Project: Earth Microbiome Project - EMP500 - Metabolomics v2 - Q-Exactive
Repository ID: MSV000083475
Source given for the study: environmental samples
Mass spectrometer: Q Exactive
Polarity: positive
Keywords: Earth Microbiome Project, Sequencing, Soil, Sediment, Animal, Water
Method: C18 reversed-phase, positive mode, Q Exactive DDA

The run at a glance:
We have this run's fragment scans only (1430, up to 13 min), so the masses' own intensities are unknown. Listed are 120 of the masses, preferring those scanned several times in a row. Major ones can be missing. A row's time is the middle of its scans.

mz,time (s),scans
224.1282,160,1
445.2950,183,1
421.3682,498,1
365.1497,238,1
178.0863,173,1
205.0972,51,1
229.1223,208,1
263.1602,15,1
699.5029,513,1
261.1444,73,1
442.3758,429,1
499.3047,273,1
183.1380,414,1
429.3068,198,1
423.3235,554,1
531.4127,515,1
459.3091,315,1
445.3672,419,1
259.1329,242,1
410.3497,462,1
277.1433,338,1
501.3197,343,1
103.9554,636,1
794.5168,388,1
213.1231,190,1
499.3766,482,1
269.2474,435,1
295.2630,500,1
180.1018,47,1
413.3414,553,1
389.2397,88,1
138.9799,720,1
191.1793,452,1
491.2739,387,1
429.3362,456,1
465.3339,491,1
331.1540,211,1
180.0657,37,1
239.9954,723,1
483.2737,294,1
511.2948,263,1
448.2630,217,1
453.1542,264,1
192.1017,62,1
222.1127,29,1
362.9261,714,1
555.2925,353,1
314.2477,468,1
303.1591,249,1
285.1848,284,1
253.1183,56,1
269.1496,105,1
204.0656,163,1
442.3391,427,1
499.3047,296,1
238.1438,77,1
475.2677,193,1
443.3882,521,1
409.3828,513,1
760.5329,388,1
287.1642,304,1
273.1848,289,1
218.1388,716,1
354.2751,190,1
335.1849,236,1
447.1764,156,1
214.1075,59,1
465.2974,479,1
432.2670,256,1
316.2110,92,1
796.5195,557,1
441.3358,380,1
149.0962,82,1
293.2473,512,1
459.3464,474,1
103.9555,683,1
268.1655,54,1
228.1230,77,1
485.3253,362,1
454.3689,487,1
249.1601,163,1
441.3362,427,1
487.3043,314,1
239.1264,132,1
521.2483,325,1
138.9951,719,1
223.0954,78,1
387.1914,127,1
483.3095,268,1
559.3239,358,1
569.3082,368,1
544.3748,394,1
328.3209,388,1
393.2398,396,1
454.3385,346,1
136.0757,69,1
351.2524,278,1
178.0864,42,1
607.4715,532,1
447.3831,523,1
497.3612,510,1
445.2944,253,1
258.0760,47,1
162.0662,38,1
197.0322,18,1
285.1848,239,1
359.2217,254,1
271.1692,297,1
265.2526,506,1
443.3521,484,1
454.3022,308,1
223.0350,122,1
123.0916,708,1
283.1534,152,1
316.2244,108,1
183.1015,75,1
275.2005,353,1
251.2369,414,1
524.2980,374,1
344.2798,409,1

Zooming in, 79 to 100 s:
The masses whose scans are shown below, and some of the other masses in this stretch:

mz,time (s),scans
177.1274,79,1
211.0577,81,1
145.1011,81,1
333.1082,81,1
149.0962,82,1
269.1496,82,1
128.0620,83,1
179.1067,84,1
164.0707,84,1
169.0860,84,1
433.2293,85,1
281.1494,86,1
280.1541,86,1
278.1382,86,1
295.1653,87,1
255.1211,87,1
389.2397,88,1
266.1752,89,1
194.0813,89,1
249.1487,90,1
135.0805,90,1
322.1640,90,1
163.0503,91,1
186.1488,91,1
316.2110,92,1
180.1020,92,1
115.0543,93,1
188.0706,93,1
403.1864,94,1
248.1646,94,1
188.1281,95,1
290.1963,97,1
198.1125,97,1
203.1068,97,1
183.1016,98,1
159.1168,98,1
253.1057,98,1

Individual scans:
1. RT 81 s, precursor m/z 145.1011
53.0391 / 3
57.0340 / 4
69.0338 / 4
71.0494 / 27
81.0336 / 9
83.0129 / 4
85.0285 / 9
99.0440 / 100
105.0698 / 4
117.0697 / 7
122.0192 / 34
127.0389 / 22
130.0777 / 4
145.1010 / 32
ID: Tentative composition C11H13+. Much of the strong signal is not assigned to this ion.

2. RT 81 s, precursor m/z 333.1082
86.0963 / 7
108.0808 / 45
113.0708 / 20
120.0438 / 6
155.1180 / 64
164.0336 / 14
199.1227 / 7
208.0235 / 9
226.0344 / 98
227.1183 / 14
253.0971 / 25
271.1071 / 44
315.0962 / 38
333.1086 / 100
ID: Level 4: C16H16N2O6 | [M+H]+.
Peaks:
- m/z 333.1086 C16H17N2O6+ precursor
- m/z 271.1071 C15H15N2O3+
- m/z 253.0971 C15H13N2O2+
- m/z 227.1183 C14H15N2O+
- m/z 226.0344 C9H8NO6+
- m/z 208.0235 C9H6NO5+
- m/z 199.1227 C13H15N2+
- m/z 164.0336 C8H6NO3+
- m/z 120.0438 C7H6NO+
- m/z 113.0708 C5H9N2O+
- m/z 108.0808 C7H10N+

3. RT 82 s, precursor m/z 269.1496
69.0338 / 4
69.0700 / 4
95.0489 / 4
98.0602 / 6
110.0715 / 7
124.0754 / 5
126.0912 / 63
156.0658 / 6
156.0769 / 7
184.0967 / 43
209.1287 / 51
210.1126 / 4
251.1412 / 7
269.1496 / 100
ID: C13H21N2O4+; most likely C13H20N2O4 as [M+H]+. No structure assigned.
Peaks:
- m/z 269.1496 C13H21N2O4+ precursor
- m/z 210.1126 C11H16NO3+
- m/z 209.1287 C11H17N2O2+
- m/z 184.0967 C9H14NO3+
- m/z 156.0658 C7H10NO3+
- m/z 126.0912 C7H12NO+
- m/z 124.0754 C7H10NO+
- m/z 98.0602 C5H8NO+
- m/z 95.0489 C6H7O+
- m/z 69.0700 C5H9+
- m/z 69.0338 C4H5O+

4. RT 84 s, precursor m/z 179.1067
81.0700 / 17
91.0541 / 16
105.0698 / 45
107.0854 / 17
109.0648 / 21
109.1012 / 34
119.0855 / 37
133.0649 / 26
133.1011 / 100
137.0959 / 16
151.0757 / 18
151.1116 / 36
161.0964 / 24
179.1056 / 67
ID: C11H15O2+; most likely C11H14O2 as [M+H]+. No structure assigned.
Peaks:
- m/z 179.1056 C11H15O2+ precursor
- m/z 161.0964 C11H13O+
- m/z 151.1116 C10H15O+
- m/z 151.0757 C9H11O2+
- m/z 137.0959 C9H13O+
- m/z 133.0649 C9H9O+
- m/z 119.0855 C9H11+
- m/z 109.1012 C8H13+
- m/z 109.0648 C7H9O+
- m/z 107.0854 C8H11+
- m/z 105.0698 C8H9+
- m/z 91.0541 C7H7+
- m/z 81.0700 C6H9+
Candidates, with the chance of each:
- Loliolide, CC1(C)CC(O)CC2(C)OC(=O)C=C12 as [M+H-H2O]+: 0.19
- 4a,7-dimethyl-6,8a-dihydro-5H-chromen-2-one, CC1=CC2OC(=O)C=CC2(C)CC1 as [M+H]+: 0.04
- none of these: 0.77

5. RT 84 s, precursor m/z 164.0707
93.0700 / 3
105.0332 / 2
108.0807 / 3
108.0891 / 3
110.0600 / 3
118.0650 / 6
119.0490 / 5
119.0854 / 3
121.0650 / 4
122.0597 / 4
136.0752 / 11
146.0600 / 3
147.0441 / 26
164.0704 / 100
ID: Ion formula C9H10NO2+; adduct and structure open.
Peaks:
- m/z 164.0704 C9H10NO2+ precursor
- m/z 147.0441 C9H7O2+
- m/z 146.0600 C9H8NO+
- m/z 136.0752 C8H10NO+
- m/z 122.0597 C7H8NO+
- m/z 121.0650 C8H9O+
- m/z 119.0490 C8H7O+
- m/z 118.0650 C8H8N+
- m/z 110.0600 C6H8NO+
- m/z 108.0807 C7H10N+
- m/z 105.0332 C7H5O+
- m/z 93.0700 C7H9+

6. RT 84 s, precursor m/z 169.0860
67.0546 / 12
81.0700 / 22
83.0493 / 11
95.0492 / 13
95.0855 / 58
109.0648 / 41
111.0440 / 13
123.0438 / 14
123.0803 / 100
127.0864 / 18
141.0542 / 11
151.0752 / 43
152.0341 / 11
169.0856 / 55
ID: Ion formula C9H13O3+; adduct and structure open.
Peaks:
- m/z 169.0856 C9H13O3+ precursor
- m/z 151.0752 C9H11O2+
- m/z 141.0542 C7H9O3+
- m/z 123.0803 C8H11O+
- m/z 123.0438 C7H7O2+
- m/z 111.0440 C6H7O2+
- m/z 109.0648 C7H9O+
- m/z 95.0855 C7H11+
- m/z 95.0492 C6H7O+
- m/z 83.0493 C5H7O+
- m/z 81.0700 C6H9+
- m/z 67.0546 C5H7+
Candidates for C9H12O3 [M+H]+, with the chance of each:
- 3-methyl-2-(3-oxobutyl)-2H-furan-5-one, CC(=O)CCC1OC(=O)C=C1C: 0.18
- Epoxyoxophorone, CC1(C)CC(=O)C2OC2(C)C1=O: 0.04
- 2-(3-oxobutyl)cyclopentane-1,3-dione, CC(=O)CCC1C(=O)CCC1=O: 0.03
- CC(=O)CCC1=C(C)COC1=O (in silico): 0.03
- none of these: 0.72

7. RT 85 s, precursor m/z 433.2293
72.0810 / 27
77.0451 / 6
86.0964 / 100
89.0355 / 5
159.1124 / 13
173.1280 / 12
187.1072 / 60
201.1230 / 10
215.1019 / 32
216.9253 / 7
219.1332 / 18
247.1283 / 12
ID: C18H33N4O8+; most likely C18H32N4O8 as [M+H]+. No structure assigned.
Peaks:
- m/z 247.1283 C10H19N2O5+
- m/z 219.1332 C9H19N2O4+
- m/z 215.1019 C9H15N2O4+
- m/z 201.1230 C9H17N2O3+
- m/z 187.1072 C8H15N2O3+
- m/z 89.0355 C2H5N2O2+
- m/z 86.0964 C5H12N+
- m/z 72.0810 C4H10N+
Candidates for C18H32N4O8 [M+H]+, with the chance of each:
- CCC(C)C(NC(=O)C(NC(=O)C(N)CC(=O)O)C(C)C)C(=O)NC(CO)C(=O)O (in silico): 0.06
- CC(C)CC(NC(=O)C(NC(=O)C(N)CC(=O)O)C(C)C)C(=O)NC(CO)C(=O)O (in silico): 0.04
- none of these: 0.90

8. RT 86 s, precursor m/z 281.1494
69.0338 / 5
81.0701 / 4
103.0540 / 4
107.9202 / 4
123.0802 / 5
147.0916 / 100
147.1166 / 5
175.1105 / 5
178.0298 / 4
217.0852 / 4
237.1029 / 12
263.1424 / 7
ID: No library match. Candidate ion formulas, none certain: C14H21N2O4+, score 0.93. The first would be C14H20N2O4 as [M+H]+. If C14H21N2O4+: assigned ions: 217.0852 C13H13O3+, 147.0916 C9H11N2+, 123.0802 C8H11O+, 81.0701 C6H9+, 69.0338 C4H5O+.

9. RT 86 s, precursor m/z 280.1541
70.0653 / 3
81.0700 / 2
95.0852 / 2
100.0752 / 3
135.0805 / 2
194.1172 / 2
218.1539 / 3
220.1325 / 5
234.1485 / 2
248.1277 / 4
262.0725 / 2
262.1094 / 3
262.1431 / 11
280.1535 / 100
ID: Ion formula C15H22NO4+; adduct and structure open.
Peaks:
- m/z 280.1535 C15H22NO4+ precursor
- m/z 262.1431 C15H20NO3+
- m/z 248.1277 C14H18NO3+
- m/z 234.1485 C14H20NO2+
- m/z 220.1325 C13H18NO2+
- m/z 218.1539 C14H20NO+
- m/z 194.1172 C11H16NO2+
- m/z 135.0805 C9H11O+
- m/z 100.0752 C5H10NO+
- m/z 95.0852 C7H11+
- m/z 81.0700 C6H9+
- m/z 70.0653 C4H8N+

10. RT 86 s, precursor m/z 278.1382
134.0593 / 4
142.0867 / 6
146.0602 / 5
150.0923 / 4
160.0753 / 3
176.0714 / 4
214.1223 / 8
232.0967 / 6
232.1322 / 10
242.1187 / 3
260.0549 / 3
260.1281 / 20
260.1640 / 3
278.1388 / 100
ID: C15H20NO4+; most likely C15H19NO4 as [M+H]+. No structure assigned.
Peaks:
- m/z 278.1388 C15H20NO4+ precursor
- m/z 260.1281 C15H18NO3+
- m/z 232.0967 C13H14NO3+
- m/z 214.1223 C14H16NO+
- m/z 176.0714 C10H10NO2+
- m/z 160.0753 C10H10NO+
- m/z 146.0602 C9H8NO+
- m/z 142.0867 C7H12NO2+
- m/z 134.0593 C8H8NO+

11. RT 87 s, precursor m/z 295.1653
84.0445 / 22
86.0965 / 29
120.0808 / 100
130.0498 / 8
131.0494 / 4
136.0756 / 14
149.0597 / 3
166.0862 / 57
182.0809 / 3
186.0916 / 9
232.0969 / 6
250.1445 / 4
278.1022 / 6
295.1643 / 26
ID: C15H23N2O4+; most likely C15H22N2O4 as [M+H]+. No structure assigned.
Peaks:
- m/z 295.1643 C15H23N2O4+ precursor
- m/z 232.0969 C13H14NO3+
- m/z 186.0916 C12H12NO+
- m/z 166.0862 C9H12NO2+
- m/z 136.0756 C8H10NO+
- m/z 131.0494 C9H7O+
- m/z 130.0498 C5H8NO3+
- m/z 120.0808 C8H10N+
- m/z 86.0965 C5H12N+
- m/z 84.0445 C4H6NO+
Candidates for C15H22N2O4 [M+H]+, with the chance of each:
- H-Leu-Tyr-OH, CC(C)CC(N)C(=O)NC(Cc1ccc(O)cc1)C(=O)O: 0.19
- Ile-Tyr, CCC(C)C(N)C(=O)NC(Cc1ccc(O)cc1)C(=O)O: 0.06
- none of these: 0.75

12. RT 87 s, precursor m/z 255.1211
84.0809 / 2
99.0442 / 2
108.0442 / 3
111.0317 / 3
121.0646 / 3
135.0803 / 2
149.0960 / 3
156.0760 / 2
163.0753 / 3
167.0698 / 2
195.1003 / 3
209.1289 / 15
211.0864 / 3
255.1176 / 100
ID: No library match. No formula scored well. Precursor loses C2H4O2 to 195.1003. Small ions: 149.0960 C10H13O+, 135.0803 C9H11O+, 121.0646 C8H9O+, 108.0442 C6H6NO+, 99.0442 C5H7O2+, 84.0809 C5H10N+.

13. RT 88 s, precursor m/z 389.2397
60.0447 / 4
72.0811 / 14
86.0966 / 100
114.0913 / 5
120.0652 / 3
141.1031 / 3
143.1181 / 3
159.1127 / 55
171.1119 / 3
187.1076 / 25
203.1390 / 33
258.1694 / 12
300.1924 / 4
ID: C17H33N4O6+; most likely C17H32N4O6 as [M+H]+. No structure assigned.
Peaks:
- m/z 300.1924 C14H26N3O4+
- m/z 258.1694 C13H24NO4+
- m/z 203.1390 C9H19N2O3+
- m/z 187.1076 C8H15N2O3+
- m/z 114.0913 C6H12NO+
- m/z 86.0966 C5H12N+
- m/z 72.0811 C4H10N+

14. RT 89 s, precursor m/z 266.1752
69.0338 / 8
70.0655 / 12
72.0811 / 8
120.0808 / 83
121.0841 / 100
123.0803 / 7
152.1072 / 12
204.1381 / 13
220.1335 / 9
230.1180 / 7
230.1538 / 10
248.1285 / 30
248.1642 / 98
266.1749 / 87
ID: C15H24NO3+; most likely C15H23NO3 as [M+H]+. No structure assigned.
Peaks:
- m/z 266.1749 C15H24NO3+ precursor
- m/z 248.1642 C15H22NO2+
- m/z 230.1538 C15H20NO+
- m/z 220.1335 C13H18NO2+
- m/z 204.1381 C13H18NO+
- m/z 152.1072 C9H14NO+
- m/z 123.0803 C8H11O+
- m/z 120.0808 C8H10N+
- m/z 72.0811 C4H10N+
- m/z 70.0655 C4H8N+
- m/z 69.0338 C4H5O+

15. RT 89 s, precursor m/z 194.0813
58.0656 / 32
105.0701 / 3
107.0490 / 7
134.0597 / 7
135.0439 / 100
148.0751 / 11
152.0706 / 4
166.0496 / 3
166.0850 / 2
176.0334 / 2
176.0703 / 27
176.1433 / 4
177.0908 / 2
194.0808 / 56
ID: Ion formula C10H12NO3+; adduct and structure open.
Peaks:
- m/z 194.0808 C10H12NO3+ precursor
- m/z 176.0703 C10H10NO2+
- m/z 152.0706 C8H10NO2+
- m/z 148.0751 C9H10NO+
- m/z 135.0439 C8H7O2+
- m/z 134.0597 C8H8NO+
- m/z 107.0490 C7H7O+
- m/z 58.0656 C3H8N+
Candidates for C10H11NO3 [M+H]+, with the chance of each:
- Phenylacetylglycine, O=C(O)CNC(=O)Cc1ccccc1: 0.21
- none of these: 0.79

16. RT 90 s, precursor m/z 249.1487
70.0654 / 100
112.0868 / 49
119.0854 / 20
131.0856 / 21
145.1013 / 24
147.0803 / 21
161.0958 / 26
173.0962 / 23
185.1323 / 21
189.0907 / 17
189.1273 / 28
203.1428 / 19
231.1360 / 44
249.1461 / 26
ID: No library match. No formula scored well. Precursor loses CH2O2 to 203.1428, C2H4O2 to 189.1273, CH2O2 + H2O to 185.1323. Small ions: 131.0856 C10H11+, 119.0854 C9H11+, 112.0868 C5H10N3+, 70.0654 C4H8N+.

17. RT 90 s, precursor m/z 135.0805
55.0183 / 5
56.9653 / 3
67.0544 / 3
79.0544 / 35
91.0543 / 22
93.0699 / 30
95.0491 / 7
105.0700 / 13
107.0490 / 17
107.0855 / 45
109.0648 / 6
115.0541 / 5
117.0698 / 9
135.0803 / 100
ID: Ion formula C9H11O+; adduct and structure open.
Peaks:
- m/z 135.0803 C9H11O+ precursor
- m/z 117.0698 C9H9+
- m/z 109.0648 C7H9O+
- m/z 107.0855 C8H11+
- m/z 107.0490 C7H7O+
- m/z 105.0700 C8H9+
- m/z 95.0491 C6H7O+
- m/z 93.0699 C7H9+
- m/z 91.0543 C7H7+
- m/z 79.0544 C6H7+
- m/z 67.0544 C5H7+
- m/z 55.0183 C3H3O+

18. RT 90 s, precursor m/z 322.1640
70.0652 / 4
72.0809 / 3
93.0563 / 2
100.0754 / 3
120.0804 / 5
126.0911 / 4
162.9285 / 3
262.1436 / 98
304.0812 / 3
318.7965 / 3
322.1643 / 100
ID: Tentative composition C17H24NO5+.
Peaks:
- m/z 322.1643 C17H24NO5+ precursor
- m/z 262.1436 C15H20NO3+
- m/z 126.0911 C7H12NO+
- m/z 120.0804 C8H10N+

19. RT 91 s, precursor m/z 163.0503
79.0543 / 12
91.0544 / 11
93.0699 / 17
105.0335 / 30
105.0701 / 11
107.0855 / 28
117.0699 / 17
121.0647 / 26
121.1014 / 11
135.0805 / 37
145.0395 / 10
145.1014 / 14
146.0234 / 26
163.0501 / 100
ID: C8H7N2O2+; most likely C8H6N2O2 as [M+H]+. No structure assigned.

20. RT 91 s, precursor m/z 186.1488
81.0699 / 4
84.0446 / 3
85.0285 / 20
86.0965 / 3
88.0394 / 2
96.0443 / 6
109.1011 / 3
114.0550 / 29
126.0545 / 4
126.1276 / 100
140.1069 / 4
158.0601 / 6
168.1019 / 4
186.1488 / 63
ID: C10H20NO2+; most likely C10H19NO2 as [M+H]+. No structure assigned.
Peaks:
- m/z 186.1488 C10H20NO2+ precursor
- m/z 140.1069 C8H14NO+
- m/z 126.1276 C8H16N+
- m/z 114.0550 C5H8NO2+
- m/z 96.0443 C5H6NO+
- m/z 85.0285 C4H5O2+

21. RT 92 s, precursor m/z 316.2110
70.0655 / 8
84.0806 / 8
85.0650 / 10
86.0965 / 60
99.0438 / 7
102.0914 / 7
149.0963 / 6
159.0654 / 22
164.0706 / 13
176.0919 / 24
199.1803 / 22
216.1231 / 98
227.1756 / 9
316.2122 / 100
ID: [M+H]+ of C16H29NO5; best candidate, uncertain: COC(=O)CCC(=O)OCCN1C(C)(C)CC(O)CC1(C)C.
Peaks:
- m/z 316.2122 C16H30NO5+ precursor
- m/z 216.1231 C10H18NO4+
- m/z 176.0919 C7H14NO4+
- m/z 164.0706 C9H10NO2+
- m/z 159.0654 C7H11O4+
- m/z 149.0963 C10H13O+
- m/z 102.0914 C5H12NO+
- m/z 99.0438 C5H7O2+
- m/z 86.0965 C5H12N+
- m/z 85.0650 C5H9O+
- m/z 84.0806 C5H10N+
- m/z 70.0655 C4H8N+
Candidates for C16H29NO5 [M+H]+, with the chance of each:
- COC(=O)CCC(=O)OCCN1C(C)(C)CC(O)CC1(C)C: 0.55
- C=C(CC(=O)OC)OOCCN1C(C)(C)CC(O)CC1(C)C: 0.04
- none of these: 0.41

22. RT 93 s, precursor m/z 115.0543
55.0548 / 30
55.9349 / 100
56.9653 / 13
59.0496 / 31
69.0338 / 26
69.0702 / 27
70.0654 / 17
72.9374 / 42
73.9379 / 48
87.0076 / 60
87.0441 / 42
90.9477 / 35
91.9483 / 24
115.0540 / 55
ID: Reads as inorganic or metal-containing ion. This scan alone may not settle the call.

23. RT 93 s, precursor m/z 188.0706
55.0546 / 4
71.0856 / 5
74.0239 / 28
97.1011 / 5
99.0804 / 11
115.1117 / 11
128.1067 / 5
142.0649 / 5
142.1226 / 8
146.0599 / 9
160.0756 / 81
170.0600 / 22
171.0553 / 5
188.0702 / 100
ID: Ion formula C11H10NO2+; adduct and structure open.
Peaks:
- m/z 188.0702 C11H10NO2+ precursor
- m/z 170.0600 C11H8NO+
- m/z 160.0756 C10H10NO+
- m/z 146.0599 C9H8NO+
- m/z 142.0649 C10H8N+
- m/z 74.0239 C2H4NO2+

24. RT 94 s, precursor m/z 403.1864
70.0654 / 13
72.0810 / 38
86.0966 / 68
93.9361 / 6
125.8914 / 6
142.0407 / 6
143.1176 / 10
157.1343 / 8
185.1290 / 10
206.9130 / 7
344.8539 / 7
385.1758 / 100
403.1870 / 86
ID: C21H27N2O6+; most likely C21H26N2O6 as [M+H]+. No structure assigned.
Peaks:
- m/z 403.1870 C21H27N2O6+ precursor
- m/z 385.1758 C21H25N2O5+
- m/z 185.1290 C9H17N2O2+
- m/z 157.1343 C8H17N2O+
- m/z 143.1176 C7H15N2O+
- m/z 86.0966 C5H12N+
- m/z 72.0810 C4H10N+
- m/z 70.0654 C4H8N+

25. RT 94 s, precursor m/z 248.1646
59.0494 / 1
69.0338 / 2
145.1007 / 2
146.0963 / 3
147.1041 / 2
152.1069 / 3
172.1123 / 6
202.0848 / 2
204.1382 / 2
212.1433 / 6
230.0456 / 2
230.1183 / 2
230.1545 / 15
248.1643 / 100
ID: Ion formula C15H22NO2+; adduct and structure open.
Peaks:
- m/z 248.1643 C15H22NO2+ precursor
- m/z 230.1545 C15H20NO+
- m/z 212.1433 C15H18N+
- m/z 204.1382 C13H18NO+
- m/z 172.1123 C12H14N+
- m/z 152.1069 C9H14NO+
- m/z 147.1041 C10H13N+•
- m/z 146.0963 C10H12N+
- m/z 69.0338 C4H5O+
- m/z 59.0494 C3H7O+

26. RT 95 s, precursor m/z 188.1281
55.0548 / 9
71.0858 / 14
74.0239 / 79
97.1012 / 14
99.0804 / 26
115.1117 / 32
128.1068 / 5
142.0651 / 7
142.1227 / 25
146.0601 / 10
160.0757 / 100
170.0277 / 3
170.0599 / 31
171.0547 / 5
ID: Ion formula C9H18NO3+; adduct and structure open.
Peaks:
- m/z 142.1227 C8H16NO+
- m/z 128.1068 C7H14NO+
- m/z 115.1117 C7H15O+
- m/z 99.0804 C6H11O+
- m/z 97.1012 C7H13+
- m/z 74.0239 C2H4NO2+
- m/z 71.0858 C5H11+
- m/z 55.0548 C4H7+

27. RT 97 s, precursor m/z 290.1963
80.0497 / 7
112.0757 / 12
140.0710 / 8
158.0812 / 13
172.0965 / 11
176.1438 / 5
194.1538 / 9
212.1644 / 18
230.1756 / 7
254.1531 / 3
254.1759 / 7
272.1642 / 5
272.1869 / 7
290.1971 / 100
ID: C14H28NO5+; most likely C14H27NO5 as [M+H]+. No structure assigned.
Peaks:
- m/z 290.1971 C14H28NO5+ precursor
- m/z 254.1759 C14H24NO3+
- m/z 230.1756 C12H24NO3+
- m/z 212.1644 C12H22NO2+
- m/z 194.1538 C12H20NO+
- m/z 176.1438 C12H18N+
- m/z 172.0965 C8H14NO3+
- m/z 158.0812 C7H12NO3+
- m/z 140.0710 C7H10NO2+
- m/z 112.0757 C6H10NO+
- m/z 80.0497 C5H6N+

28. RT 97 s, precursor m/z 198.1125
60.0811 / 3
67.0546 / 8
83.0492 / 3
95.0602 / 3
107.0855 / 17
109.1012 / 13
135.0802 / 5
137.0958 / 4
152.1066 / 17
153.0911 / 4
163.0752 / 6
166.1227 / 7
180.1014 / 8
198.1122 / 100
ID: Ion formula C10H16NO3+; adduct and structure open.
Peaks:
- m/z 198.1122 C10H16NO3+ precursor
- m/z 180.1014 C10H14NO2+
- m/z 163.0752 C10H11O2+
- m/z 153.0911 C9H13O2+
- m/z 152.1066 C9H14NO+
- m/z 137.0958 C9H13O+
- m/z 135.0802 C9H11O+
- m/z 109.1012 C8H13+
- m/z 107.0855 C8H11+
- m/z 83.0492 C5H7O+
- m/z 67.0546 C5H7+
- m/z 60.0811 C3H10N+

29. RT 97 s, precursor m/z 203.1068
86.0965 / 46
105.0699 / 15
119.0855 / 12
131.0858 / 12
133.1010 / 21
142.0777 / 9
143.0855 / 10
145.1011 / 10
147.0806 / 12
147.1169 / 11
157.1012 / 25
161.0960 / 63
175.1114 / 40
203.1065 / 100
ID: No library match. No formula scored well. Precursor loses CO to 175.1114, C2H2O to 161.0960, CH2O2 to 157.1012, C2H4O2 to 143.0855. Small ions: 157.1012 C12H13+, 143.0855 C11H11+, 131.0858 C10H11+, 119.0855 C9H11+, 105.0699 C8H9+, 86.0965 C5H12N+.

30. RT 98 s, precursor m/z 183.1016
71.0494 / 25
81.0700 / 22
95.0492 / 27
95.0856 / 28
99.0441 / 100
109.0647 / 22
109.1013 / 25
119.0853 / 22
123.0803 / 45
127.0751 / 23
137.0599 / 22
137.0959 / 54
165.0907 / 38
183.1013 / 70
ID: Ion formula C10H15O3+; adduct and structure open.
Peaks:
- m/z 183.1013 C10H15O3+ precursor
- m/z 165.0907 C10H13O2+
- m/z 137.0959 C9H13O+
- m/z 137.0599 C8H9O2+
- m/z 127.0751 C7H11O2+
- m/z 123.0803 C8H11O+
- m/z 119.0853 C9H11+
- m/z 109.1013 C8H13+
- m/z 109.0647 C7H9O+
- m/z 99.0441 C5H7O2+
- m/z 95.0856 C7H11+
- m/z 95.0492 C6H7O+
- m/z 81.0700 C6H9+
- m/z 71.0494 C4H7O+

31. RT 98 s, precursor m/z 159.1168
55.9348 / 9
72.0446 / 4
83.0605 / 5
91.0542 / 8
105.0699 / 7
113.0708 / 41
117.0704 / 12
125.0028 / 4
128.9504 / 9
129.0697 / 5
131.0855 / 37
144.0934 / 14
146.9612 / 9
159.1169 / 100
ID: Ion formula C12H15+; adduct and structure open. This scan alone may not settle the call.

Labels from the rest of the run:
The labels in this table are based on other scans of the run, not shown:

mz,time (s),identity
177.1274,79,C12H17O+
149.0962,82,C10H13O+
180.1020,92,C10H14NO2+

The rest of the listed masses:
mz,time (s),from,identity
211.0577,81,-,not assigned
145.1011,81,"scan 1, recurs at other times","tentatively C11H13+ (the spectrum may be mixed) (perhaps background, or a peak's tail)"
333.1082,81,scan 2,probably C16H16N2O6 [M+H]+
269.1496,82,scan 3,probably C13H20N2O4 [M+H]+
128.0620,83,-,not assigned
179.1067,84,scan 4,probably C11H14O2 [M+H]+
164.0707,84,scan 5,C9H10NO2+
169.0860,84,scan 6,C9H13O3+
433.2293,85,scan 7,probably C18H32N4O8 [M+H]+
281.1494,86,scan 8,not assigned
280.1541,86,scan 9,C15H22NO4+
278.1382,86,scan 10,probably C15H19NO4 [M+H]+
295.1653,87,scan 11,probably C15H22N2O4 [M+H]+
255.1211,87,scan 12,not assigned
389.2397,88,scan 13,probably C17H32N4O6 [M+H]+
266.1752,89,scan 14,probably C15H23NO3 [M+H]+
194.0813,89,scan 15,C10H12NO3+
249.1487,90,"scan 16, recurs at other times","not assigned (perhaps background, or a peak's tail)"
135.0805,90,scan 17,C9H11O+
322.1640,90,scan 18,tentatively C17H24NO5+
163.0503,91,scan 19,probably C8H6N2O2 [M+H]+
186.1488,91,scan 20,probably C10H19NO2 [M+H]+
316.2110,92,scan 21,"tentatively COC(=O)CCC(=O)OCCN1C(C)(C)CC(O)CC1(C)C, C16H29NO5 [M+H]+, usually a lab contaminant"
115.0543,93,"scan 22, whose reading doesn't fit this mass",not assigned
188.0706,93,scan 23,C11H10NO2+
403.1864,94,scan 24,probably C21H26N2O6 [M+H]+
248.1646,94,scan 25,C15H22NO2+
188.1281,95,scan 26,C9H18NO3+
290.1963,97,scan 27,probably C14H27NO5 [M+H]+
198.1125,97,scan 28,C10H16NO3+
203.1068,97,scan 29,not assigned
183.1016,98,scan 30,C10H15O3+
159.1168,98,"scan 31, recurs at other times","probably C12H15+ (perhaps background, or a peak's tail)"
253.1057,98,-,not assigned